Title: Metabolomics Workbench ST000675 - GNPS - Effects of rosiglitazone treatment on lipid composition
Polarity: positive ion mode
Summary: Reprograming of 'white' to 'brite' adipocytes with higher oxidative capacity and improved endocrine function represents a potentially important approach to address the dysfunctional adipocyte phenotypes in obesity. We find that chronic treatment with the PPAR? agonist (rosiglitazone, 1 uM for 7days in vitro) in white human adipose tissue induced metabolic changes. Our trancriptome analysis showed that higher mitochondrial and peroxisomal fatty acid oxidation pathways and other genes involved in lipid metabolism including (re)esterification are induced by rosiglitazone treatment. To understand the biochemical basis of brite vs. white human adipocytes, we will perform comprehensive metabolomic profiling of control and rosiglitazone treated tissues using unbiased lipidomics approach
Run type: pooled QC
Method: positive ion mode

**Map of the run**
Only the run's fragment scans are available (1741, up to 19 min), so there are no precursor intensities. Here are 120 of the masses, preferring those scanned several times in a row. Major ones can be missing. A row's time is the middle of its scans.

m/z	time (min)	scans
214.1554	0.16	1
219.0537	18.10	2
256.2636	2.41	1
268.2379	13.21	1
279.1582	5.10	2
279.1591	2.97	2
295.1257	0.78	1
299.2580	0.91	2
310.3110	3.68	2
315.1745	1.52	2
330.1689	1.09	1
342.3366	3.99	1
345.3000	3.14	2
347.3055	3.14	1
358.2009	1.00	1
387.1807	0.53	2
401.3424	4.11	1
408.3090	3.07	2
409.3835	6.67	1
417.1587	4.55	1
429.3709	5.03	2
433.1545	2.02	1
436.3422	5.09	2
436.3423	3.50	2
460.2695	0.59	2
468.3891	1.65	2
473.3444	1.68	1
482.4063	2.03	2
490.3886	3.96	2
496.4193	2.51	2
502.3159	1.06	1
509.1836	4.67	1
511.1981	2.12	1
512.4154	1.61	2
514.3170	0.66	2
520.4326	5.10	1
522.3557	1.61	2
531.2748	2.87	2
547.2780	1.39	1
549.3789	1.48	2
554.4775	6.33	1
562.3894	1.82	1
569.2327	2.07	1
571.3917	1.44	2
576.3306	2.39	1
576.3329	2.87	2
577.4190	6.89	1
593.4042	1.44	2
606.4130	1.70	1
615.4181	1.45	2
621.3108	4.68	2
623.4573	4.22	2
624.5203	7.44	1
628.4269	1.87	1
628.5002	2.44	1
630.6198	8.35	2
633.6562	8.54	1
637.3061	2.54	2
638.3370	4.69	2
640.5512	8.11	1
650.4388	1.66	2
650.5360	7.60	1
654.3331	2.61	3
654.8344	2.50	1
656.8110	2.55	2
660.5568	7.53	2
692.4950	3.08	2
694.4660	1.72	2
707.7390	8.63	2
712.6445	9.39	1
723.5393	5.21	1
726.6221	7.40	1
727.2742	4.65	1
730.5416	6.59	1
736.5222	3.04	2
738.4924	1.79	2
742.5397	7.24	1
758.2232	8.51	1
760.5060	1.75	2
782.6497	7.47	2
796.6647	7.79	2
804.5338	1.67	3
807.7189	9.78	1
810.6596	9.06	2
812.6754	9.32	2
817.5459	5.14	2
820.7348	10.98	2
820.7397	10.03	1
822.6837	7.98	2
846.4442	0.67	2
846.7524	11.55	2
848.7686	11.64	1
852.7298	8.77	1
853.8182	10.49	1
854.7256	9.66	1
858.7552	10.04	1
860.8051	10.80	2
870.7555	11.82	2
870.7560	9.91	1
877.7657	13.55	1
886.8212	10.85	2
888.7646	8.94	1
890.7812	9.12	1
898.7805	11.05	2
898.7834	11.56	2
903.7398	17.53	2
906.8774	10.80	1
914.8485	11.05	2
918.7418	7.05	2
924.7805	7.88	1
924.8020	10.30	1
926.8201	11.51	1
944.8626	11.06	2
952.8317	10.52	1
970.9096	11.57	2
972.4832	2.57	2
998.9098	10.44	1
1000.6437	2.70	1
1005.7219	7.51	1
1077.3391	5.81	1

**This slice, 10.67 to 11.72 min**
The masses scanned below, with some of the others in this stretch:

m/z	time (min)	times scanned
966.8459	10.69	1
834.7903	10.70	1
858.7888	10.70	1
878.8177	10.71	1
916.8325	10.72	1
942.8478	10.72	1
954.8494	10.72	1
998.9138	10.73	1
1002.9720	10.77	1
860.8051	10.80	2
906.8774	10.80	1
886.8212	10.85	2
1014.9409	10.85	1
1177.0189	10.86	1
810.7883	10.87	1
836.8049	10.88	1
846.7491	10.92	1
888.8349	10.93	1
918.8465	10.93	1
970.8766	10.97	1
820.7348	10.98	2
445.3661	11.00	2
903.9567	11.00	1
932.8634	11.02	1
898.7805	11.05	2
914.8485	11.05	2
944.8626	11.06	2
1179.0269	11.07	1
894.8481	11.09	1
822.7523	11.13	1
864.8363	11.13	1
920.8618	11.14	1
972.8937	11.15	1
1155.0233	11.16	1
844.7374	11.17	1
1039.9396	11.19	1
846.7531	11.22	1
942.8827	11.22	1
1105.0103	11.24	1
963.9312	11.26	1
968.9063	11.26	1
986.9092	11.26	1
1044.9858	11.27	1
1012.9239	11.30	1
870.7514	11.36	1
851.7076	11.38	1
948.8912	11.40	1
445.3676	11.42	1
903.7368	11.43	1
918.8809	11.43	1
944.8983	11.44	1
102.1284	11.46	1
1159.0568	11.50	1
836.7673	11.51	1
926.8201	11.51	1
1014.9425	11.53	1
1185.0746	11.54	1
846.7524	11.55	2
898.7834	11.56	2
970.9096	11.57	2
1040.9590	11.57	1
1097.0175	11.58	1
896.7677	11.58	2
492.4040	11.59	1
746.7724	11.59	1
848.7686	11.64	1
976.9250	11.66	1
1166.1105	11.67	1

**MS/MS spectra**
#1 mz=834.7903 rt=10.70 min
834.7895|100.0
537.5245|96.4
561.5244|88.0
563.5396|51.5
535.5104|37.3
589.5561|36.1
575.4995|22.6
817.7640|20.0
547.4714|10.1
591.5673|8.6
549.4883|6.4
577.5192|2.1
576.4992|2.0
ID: Ion C53H104NO5+, likely [M+NH4]+ of C53H100O5; structure open. Estimated probability 0.99. Class: Glycerolipids.
Assigned peaks:
m/z 834.7895 C53H104NO5+ (precursor)
m/z 817.7640 C53H101O5+ (loss of NH3)
m/z 589.5561 C39H73O3+
m/z 563.5396 C37H71O3+
m/z 561.5244 C37H69O3+
m/z 549.4883 C35H65O4+
m/z 537.5245 C35H69O3+
m/z 535.5104 C35H67O3+

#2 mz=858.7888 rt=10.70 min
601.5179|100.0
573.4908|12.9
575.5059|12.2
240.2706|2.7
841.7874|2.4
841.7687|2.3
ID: Ion formula probably C55H104NO5+.
Assigned peaks:
m/z 601.5179 C39H69O4+
m/z 575.5059 C37H67O4+
m/z 573.4908 C37H65O4+

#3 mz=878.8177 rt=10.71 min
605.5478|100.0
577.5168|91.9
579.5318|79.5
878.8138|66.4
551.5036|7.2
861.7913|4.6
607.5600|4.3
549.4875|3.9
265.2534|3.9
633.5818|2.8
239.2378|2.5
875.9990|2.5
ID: triacylglycerol; TG 52:1; C55H104O6; [M+NH4]+.
Assigned peaks:
m/z 878.8138 C55H108NO6+ (precursor)
m/z 861.7913 C55H105O6+ (loss of NH3)
m/z 605.5478 C39H73O4+
m/z 579.5318 C37H71O4+
m/z 577.5168 C37H69O4+
m/z 551.5036 C35H67O4+

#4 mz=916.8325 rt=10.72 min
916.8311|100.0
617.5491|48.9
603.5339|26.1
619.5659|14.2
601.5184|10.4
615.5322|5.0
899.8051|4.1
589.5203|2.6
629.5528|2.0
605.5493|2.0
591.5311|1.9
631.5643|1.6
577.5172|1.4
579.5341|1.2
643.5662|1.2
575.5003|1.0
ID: [M+NH4]+ of TG 55:3, C58H106O6 (rule-based lipid annotation).
Assigned peaks:
m/z 916.8311 C58H110NO6+ (precursor)
m/z 899.8051 C58H107O6+ (loss of NH3)
m/z 629.5528 C41H73O4+
m/z 619.5659 C40H75O4+
m/z 617.5491 C40H73O4+
m/z 615.5322 C40H71O4+
m/z 605.5493 C39H73O4+
m/z 603.5339 C39H71O4+
m/z 601.5184 C39H69O4+
m/z 589.5203 C38H69O4+

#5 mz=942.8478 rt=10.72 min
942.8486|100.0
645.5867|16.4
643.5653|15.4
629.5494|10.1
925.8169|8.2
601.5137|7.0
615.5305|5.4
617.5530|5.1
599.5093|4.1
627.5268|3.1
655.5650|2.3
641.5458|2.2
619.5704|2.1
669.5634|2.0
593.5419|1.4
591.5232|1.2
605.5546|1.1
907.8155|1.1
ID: Composition C60H112NO6+; not identified further. Estimated probability 0.99. Class: Glycerolipids.
Assigned peaks:
m/z 942.8486 C60H112NO6+ (precursor)
m/z 907.8155 C60H107O5+ (loss of H2O + NH3)
m/z 655.5650 C43H75O4+
m/z 645.5867 C42H77O4+
m/z 643.5653 C42H75O4+
m/z 629.5494 C41H73O4+
m/z 627.5268 C40H69NO4+•
m/z 619.5704 C40H75O4+
m/z 617.5530 C40H73O4+
m/z 605.5546 C39H73O4+
m/z 599.5093 C39H67O4+

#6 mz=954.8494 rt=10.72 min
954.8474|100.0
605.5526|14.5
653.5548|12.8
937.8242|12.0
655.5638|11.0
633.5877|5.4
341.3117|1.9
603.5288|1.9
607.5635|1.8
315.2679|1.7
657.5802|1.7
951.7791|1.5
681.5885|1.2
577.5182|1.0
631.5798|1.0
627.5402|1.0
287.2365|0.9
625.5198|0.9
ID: Composition C61H112NO6+; not identified further. Estimated probability 1.00.
Assigned peaks:
m/z 954.8474 C61H112NO6+ (precursor)
m/z 937.8242 C61H109O6+ (loss of NH3)
m/z 657.5802 C43H77O4+
m/z 655.5638 C43H75O4+
m/z 653.5548 C43H73O4+
m/z 627.5402 C41H71O4+
m/z 625.5198 C41H69O4+
m/z 607.5635 C39H75O4+
m/z 605.5526 C39H73O4+
m/z 577.5182 C37H69O4+
m/z 315.2679 C22H35O+
m/z 287.2365 C20H31O+

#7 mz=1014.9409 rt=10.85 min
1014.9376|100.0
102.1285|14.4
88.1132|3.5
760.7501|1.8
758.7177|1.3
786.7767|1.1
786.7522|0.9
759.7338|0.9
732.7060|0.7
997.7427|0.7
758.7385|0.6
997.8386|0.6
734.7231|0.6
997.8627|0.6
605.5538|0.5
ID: Ion formula probably C65H124NO6+. Estimated probability 0.61.
Assigned peaks:
m/z 1014.9376 C65H124NO6+ (precursor)
m/z 786.7767 C52H100NO3+
m/z 786.7522 C48H100NO6+
m/z 758.7385 C50H96NO3+

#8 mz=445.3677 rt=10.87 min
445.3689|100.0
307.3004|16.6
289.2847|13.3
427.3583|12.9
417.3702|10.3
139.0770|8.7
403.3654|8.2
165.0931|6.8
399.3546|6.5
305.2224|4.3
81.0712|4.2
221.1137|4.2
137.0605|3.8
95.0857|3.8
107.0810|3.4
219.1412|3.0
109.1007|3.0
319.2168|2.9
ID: Composition C29H49O3+; not identified further. This scan alone may not settle the call.

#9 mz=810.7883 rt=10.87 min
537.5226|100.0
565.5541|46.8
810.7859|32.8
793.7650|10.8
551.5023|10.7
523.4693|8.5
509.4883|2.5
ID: Ion formula probably C51H104NO5+.
Assigned peaks:
m/z 810.7859 C51H104NO5+ (precursor)
m/z 793.7650 C51H101O5+ (loss of NH3)
m/z 565.5541 C37H73O3+
m/z 537.5226 C35H69O3+

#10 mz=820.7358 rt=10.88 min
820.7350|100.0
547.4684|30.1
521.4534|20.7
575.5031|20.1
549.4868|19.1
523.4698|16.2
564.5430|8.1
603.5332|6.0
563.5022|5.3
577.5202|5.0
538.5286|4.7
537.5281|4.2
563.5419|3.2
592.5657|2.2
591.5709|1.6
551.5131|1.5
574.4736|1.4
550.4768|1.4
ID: Lipid: TG 48:2 (C51H94O6, [M+NH4]+). Sum composition; the individual chains are not resolved.
Assigned peaks:
m/z 820.7350 C51H98NO6+ (precursor)
m/z 603.5332 C39H71O4+
m/z 592.5657 C38H74NO3+
m/z 591.5709 C39H75O3+
m/z 577.5202 C37H69O4+
m/z 575.5031 C37H67O4+
m/z 563.5419 C37H71O3+
m/z 563.5022 C36H67O4+
m/z 549.4868 C35H65O4+
m/z 537.5281 C35H69O3+
m/z 523.4698 C33H63O4+

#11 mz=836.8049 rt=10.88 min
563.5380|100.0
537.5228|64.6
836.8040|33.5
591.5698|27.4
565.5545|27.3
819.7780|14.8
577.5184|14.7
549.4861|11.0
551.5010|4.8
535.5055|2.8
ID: Ion formula probably C53H106NO5+.
Assigned peaks:
m/z 836.8040 C53H106NO5+ (precursor)
m/z 819.7780 C53H103O5+ (loss of NH3)
m/z 591.5698 C39H75O3+
m/z 565.5545 C37H73O3+
m/z 563.5380 C37H71O3+
m/z 551.5010 C35H67O4+
m/z 537.5228 C35H69O3+

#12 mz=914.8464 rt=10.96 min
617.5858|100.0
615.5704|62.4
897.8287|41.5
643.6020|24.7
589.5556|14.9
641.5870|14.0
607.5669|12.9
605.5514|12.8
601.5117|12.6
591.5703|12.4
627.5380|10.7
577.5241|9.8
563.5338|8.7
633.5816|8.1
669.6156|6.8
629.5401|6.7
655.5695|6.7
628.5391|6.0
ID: Ion C59H112NO5+, likely [M+NH4]+ of C59H108O5; structure open. Estimated probability 0.89. Class: Glycerolipids.
Assigned peaks:
m/z 897.8287 C59H109O5+ (loss of NH3)
m/z 669.6156 C45H81O3+
m/z 643.6020 C43H79O3+
m/z 641.5870 C43H77O3+
m/z 633.5816 C41H77O4+
m/z 617.5858 C41H77O3+
m/z 615.5704 C41H75O3+
m/z 607.5669 C39H75O4+
m/z 605.5514 C39H73O4+
m/z 601.5117 C38H67NO4+•
m/z 591.5703 C39H75O3+
m/z 589.5556 C39H73O3+
m/z 577.5241 C37H69O4+

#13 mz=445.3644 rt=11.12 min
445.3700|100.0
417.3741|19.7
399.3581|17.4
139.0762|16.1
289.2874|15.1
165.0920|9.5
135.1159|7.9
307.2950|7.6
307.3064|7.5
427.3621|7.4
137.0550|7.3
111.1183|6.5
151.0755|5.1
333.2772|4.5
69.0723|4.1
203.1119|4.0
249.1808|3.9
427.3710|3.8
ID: Ion formula probably C29H49O3+. This scan alone may not settle the call.

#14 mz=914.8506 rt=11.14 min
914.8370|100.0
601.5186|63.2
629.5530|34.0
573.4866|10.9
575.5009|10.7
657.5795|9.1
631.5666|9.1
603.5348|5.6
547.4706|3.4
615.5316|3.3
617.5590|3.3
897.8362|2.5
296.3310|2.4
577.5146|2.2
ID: Ion formula probably C59H112NO5+.
Assigned peaks:
m/z 657.5795 C43H77O4+
m/z 631.5666 C41H75O4+
m/z 629.5530 C41H73O4+
m/z 615.5316 C40H71O4+
m/z 603.5348 C39H71O4+
m/z 601.5186 C39H69O4+
m/z 575.5009 C37H67O4+
m/z 573.4866 C37H65O4+
m/z 547.4706 C35H63O4+

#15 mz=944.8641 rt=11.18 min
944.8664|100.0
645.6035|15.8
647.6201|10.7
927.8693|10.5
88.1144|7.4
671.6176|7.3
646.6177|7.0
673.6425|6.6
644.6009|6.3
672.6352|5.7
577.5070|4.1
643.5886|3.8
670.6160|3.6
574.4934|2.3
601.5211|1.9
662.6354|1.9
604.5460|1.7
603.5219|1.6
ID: Ion formula probably C60H114NO6+. Estimated probability 0.77.
Assigned peaks:
m/z 944.8664 C60H114NO6+ (precursor)
m/z 927.8693 C60H113NO5+•
m/z 673.6425 C44H83NO3+•
m/z 672.6352 C44H82NO3+
m/z 671.6176 C41H83O6+
m/z 670.6160 C44H80NO3+
m/z 646.6177 C42H80NO3+
m/z 645.6035 C39H81O6+
m/z 644.6009 C42H78NO3+
m/z 643.5886 C39H79O6+
m/z 604.5460 C39H72O4+•
m/z 603.5219 C38H69NO4+•
m/z 601.5211 C39H69O4+
m/z 577.5070 C36H67NO4+•
m/z 574.4934 C37H66O4+•

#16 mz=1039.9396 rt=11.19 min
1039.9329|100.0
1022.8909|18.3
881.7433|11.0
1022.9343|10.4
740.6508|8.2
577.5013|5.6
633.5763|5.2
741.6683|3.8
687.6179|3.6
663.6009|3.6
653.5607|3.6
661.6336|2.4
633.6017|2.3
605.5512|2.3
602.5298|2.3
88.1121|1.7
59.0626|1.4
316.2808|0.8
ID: Composition C66H123N2O6+; not identified further. This ion alone may not settle the call. Estimated probability 0.97.
Assigned peaks:
m/z 1039.9329 C66H123N2O6+ (precursor)
m/z 1022.9343 C66H122N2O5+•
m/z 881.7433 C56H99NO6+•
m/z 741.6683 C44H89N2O6+
m/z 687.6179 C44H81NO4+•
m/z 663.6009 C41H79N2O4+
m/z 661.6336 C47H81O+
m/z 653.5607 C42H73N2O3+
m/z 633.6017 C45H77O+
m/z 633.5763 C36H77N2O6+
m/z 602.5298 C39H70O4+•
m/z 88.1121 C5H14N+

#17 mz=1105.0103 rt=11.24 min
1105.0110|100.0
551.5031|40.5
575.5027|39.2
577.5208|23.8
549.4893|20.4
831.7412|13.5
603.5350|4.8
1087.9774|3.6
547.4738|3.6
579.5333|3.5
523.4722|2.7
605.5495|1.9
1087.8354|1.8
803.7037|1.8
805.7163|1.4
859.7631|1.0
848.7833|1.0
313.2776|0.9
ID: Composition C69H134NO8+; not identified further. Much of the strong signal is not assigned to this ion.

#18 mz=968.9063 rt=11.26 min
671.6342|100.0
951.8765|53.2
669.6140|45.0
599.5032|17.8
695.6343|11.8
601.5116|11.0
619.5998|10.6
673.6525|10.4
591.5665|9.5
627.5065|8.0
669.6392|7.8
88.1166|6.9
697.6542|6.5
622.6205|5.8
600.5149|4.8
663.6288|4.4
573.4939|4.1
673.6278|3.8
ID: Ion formula probably C63H118NO5+. This ion alone may not settle the call. Estimated probability 0.80.
Assigned peaks:
m/z 951.8765 C63H115O5+ (loss of NH3)
m/z 697.6542 C47H85O3+
m/z 695.6343 C47H83O3+
m/z 673.6525 C45H85O3+
m/z 671.6342 C45H83O3+
m/z 669.6392 C42H85O5+
m/z 663.6288 C43H83O4+
m/z 619.5998 C41H79O3+
m/z 601.5116 C38H67NO4+•
m/z 599.5032 C39H67O4+

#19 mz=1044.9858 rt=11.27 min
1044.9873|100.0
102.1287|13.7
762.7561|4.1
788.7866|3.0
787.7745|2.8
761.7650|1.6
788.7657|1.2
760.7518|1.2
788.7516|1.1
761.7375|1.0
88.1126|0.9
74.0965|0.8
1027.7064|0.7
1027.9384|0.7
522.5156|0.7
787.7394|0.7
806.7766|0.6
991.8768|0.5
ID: By mass alone: 102.1287 C6H16N+, 88.1126 C5H14N+, 74.0965 C4H12N+. No confident formula. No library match.

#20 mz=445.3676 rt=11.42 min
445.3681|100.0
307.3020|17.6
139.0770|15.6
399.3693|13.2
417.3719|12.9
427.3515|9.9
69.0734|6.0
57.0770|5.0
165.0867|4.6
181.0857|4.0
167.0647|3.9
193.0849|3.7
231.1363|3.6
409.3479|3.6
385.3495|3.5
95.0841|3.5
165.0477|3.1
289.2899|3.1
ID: Composition C29H49O3+; not identified further. This scan alone may not settle the call.

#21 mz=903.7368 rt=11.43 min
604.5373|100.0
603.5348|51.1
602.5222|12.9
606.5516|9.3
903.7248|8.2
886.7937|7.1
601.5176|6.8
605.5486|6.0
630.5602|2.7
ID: Ion formula probably C57H100NaO6+.

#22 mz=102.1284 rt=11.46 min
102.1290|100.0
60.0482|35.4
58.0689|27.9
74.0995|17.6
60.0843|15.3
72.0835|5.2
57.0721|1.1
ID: Ion formula probably C6H16N+. Possibly formed in the source.

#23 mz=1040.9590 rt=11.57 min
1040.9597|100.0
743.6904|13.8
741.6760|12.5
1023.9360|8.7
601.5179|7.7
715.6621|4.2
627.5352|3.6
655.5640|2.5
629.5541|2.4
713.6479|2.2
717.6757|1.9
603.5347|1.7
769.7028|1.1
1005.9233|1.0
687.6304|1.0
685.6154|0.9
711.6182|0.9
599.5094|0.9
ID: Ion formula probably C67H126NO6+.
Assigned peaks:
m/z 1040.9597 C67H126NO6+ (precursor)
m/z 1023.9360 C67H123O6+ (loss of NH3)
m/z 1005.9233 C67H121O5+ (loss of H2O + NH3)
m/z 769.7028 C51H93O4+
m/z 743.6904 C49H91O4+
m/z 741.6760 C49H89O4+
m/z 717.6757 C47H89O4+
m/z 715.6621 C47H87O4+
m/z 713.6479 C47H85O4+
m/z 687.6304 C45H83O4+
m/z 685.6154 C45H81O4+
m/z 655.5640 C43H75O4+
m/z 629.5541 C41H73O4+
m/z 627.5352 C41H71O4+
m/z 603.5347 C39H71O4+
m/z 601.5179 C39H69O4+

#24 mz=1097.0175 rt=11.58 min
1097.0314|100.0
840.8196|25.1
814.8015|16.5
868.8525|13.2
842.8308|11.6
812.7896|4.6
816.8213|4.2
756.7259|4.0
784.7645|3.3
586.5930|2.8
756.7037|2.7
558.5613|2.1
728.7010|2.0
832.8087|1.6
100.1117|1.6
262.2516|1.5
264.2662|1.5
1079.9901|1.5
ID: Ion formula probably C71H134NO6+. Estimated probability 0.56.
Assigned peaks:
m/z 1097.0314 C71H134NO6+ (precursor)
m/z 1079.9901 C71H131O6+ (loss of NH3)
m/z 868.8525 C58H110NO3+
m/z 842.8308 C56H108NO3+
m/z 840.8196 C56H106NO3+
m/z 832.8087 C54H106NO4+
m/z 816.8213 C54H106NO3+
m/z 814.8015 C54H104NO3+
m/z 812.7896 C54H102NO3+
m/z 784.7645 C53H100O3+•
m/z 756.7259 C50H94NO3+
m/z 756.7037 C46H94NO6+
m/z 262.2516 C18H32N+

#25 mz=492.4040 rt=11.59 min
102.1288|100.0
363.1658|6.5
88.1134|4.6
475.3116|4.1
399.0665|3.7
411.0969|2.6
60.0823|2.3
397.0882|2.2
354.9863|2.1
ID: By mass alone: 102.1288 C6H16N+. Candidate ion formulas, none certain: C30H54NO4+ 0.41. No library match.

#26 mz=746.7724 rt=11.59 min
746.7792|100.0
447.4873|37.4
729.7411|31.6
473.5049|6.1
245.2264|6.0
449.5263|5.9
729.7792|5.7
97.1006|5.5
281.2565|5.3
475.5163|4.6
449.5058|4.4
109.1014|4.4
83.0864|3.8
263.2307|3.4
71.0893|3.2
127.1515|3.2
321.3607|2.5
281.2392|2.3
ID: By mass alone: 109.1014 C8H13+, 97.1006 C7H13+, 83.0864 C6H11+. No confident formula. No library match.

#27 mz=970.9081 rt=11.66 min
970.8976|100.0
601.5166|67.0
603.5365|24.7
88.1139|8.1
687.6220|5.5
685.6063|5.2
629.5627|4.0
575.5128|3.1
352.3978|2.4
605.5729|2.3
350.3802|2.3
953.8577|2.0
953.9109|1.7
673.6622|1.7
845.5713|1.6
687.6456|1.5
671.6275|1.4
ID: Ion formula probably C63H120NO5+.
Assigned peaks:
m/z 603.5365 C39H71O4+
m/z 601.5166 C39H69O4+

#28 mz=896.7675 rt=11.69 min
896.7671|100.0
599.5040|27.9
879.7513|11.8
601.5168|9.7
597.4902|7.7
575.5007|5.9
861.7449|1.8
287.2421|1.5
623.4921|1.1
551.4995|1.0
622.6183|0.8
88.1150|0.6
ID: triacylglycerol; TG 54:6; C57H98O6; [M+NH4]+.
Assigned peaks:
m/z 896.7671 C57H102NO6+ (precursor)
m/z 879.7513 C57H99O6+ (loss of NH3)
m/z 601.5168 C39H69O4+
m/z 599.5040 C39H67O4+
m/z 597.4902 C39H65O4+
m/z 575.5007 C37H67O4+

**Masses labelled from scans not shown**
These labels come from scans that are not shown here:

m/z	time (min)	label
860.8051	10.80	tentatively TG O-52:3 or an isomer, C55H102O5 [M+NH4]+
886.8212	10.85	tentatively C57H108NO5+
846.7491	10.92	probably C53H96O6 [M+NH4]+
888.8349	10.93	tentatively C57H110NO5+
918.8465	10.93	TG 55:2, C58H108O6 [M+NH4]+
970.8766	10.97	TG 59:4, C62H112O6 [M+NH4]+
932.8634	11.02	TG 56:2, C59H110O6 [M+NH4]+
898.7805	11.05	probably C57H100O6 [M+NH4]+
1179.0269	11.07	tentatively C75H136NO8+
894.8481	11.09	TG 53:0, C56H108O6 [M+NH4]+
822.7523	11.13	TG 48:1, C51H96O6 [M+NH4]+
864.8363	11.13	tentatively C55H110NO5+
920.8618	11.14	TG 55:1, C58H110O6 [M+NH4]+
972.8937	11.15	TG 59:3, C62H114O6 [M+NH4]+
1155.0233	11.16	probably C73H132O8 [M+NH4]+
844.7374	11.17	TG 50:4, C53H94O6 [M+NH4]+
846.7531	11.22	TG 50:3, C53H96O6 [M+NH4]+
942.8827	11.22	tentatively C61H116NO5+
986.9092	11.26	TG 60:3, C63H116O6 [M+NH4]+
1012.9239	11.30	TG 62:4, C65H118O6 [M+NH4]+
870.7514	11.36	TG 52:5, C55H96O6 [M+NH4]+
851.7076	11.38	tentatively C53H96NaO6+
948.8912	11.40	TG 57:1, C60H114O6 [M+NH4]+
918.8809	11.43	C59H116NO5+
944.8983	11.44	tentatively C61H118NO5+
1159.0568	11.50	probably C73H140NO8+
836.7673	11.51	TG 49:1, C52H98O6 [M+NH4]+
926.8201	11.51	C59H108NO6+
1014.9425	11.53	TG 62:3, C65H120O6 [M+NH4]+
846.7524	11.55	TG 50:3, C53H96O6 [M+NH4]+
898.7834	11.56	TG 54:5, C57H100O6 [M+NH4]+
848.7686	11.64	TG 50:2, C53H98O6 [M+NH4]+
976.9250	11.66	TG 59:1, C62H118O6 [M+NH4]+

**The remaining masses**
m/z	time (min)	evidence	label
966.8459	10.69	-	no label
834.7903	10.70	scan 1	probably C53H100O5 [M+NH4]+
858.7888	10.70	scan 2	tentatively C55H104NO5+
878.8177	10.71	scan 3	TG 52:1, C55H104O6 [M+NH4]+
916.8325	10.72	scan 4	TG 55:3, C58H106O6 [M+NH4]+
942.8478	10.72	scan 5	C60H112NO6+
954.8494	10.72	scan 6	C61H112NO6+
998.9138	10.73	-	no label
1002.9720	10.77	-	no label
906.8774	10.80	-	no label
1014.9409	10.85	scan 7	tentatively C65H124NO6+
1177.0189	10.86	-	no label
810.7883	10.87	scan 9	tentatively C51H104NO5+
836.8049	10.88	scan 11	tentatively C53H106NO5+
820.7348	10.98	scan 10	TG 48:2, C51H94O6 [M+NH4]+
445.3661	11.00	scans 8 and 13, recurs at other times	probably C29H49O3+ (perhaps background, or a peak's tail)
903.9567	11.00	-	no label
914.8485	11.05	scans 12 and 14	probably C59H108O5 [M+NH4]+
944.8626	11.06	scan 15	tentatively C60H114NO6+
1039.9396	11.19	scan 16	probably C66H123N2O6+
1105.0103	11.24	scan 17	probably C69H134NO8+ (the spectrum may be mixed)
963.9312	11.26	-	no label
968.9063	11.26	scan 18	tentatively C63H118NO5+
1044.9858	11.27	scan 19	no label
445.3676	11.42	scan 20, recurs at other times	probably C29H49O3+ (perhaps background, or a peak's tail)
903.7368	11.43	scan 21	tentatively C57H100NaO6+
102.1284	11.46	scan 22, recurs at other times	tentatively C6H16N+ (perhaps background, or a peak's tail)
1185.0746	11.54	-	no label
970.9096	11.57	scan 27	tentatively C63H120NO5+
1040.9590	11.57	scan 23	tentatively C67H126NO6+
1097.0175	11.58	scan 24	tentatively C71H134NO6+
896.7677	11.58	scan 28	TG 54:6, C57H98O6 [M+NH4]+
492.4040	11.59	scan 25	no label
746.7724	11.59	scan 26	no label
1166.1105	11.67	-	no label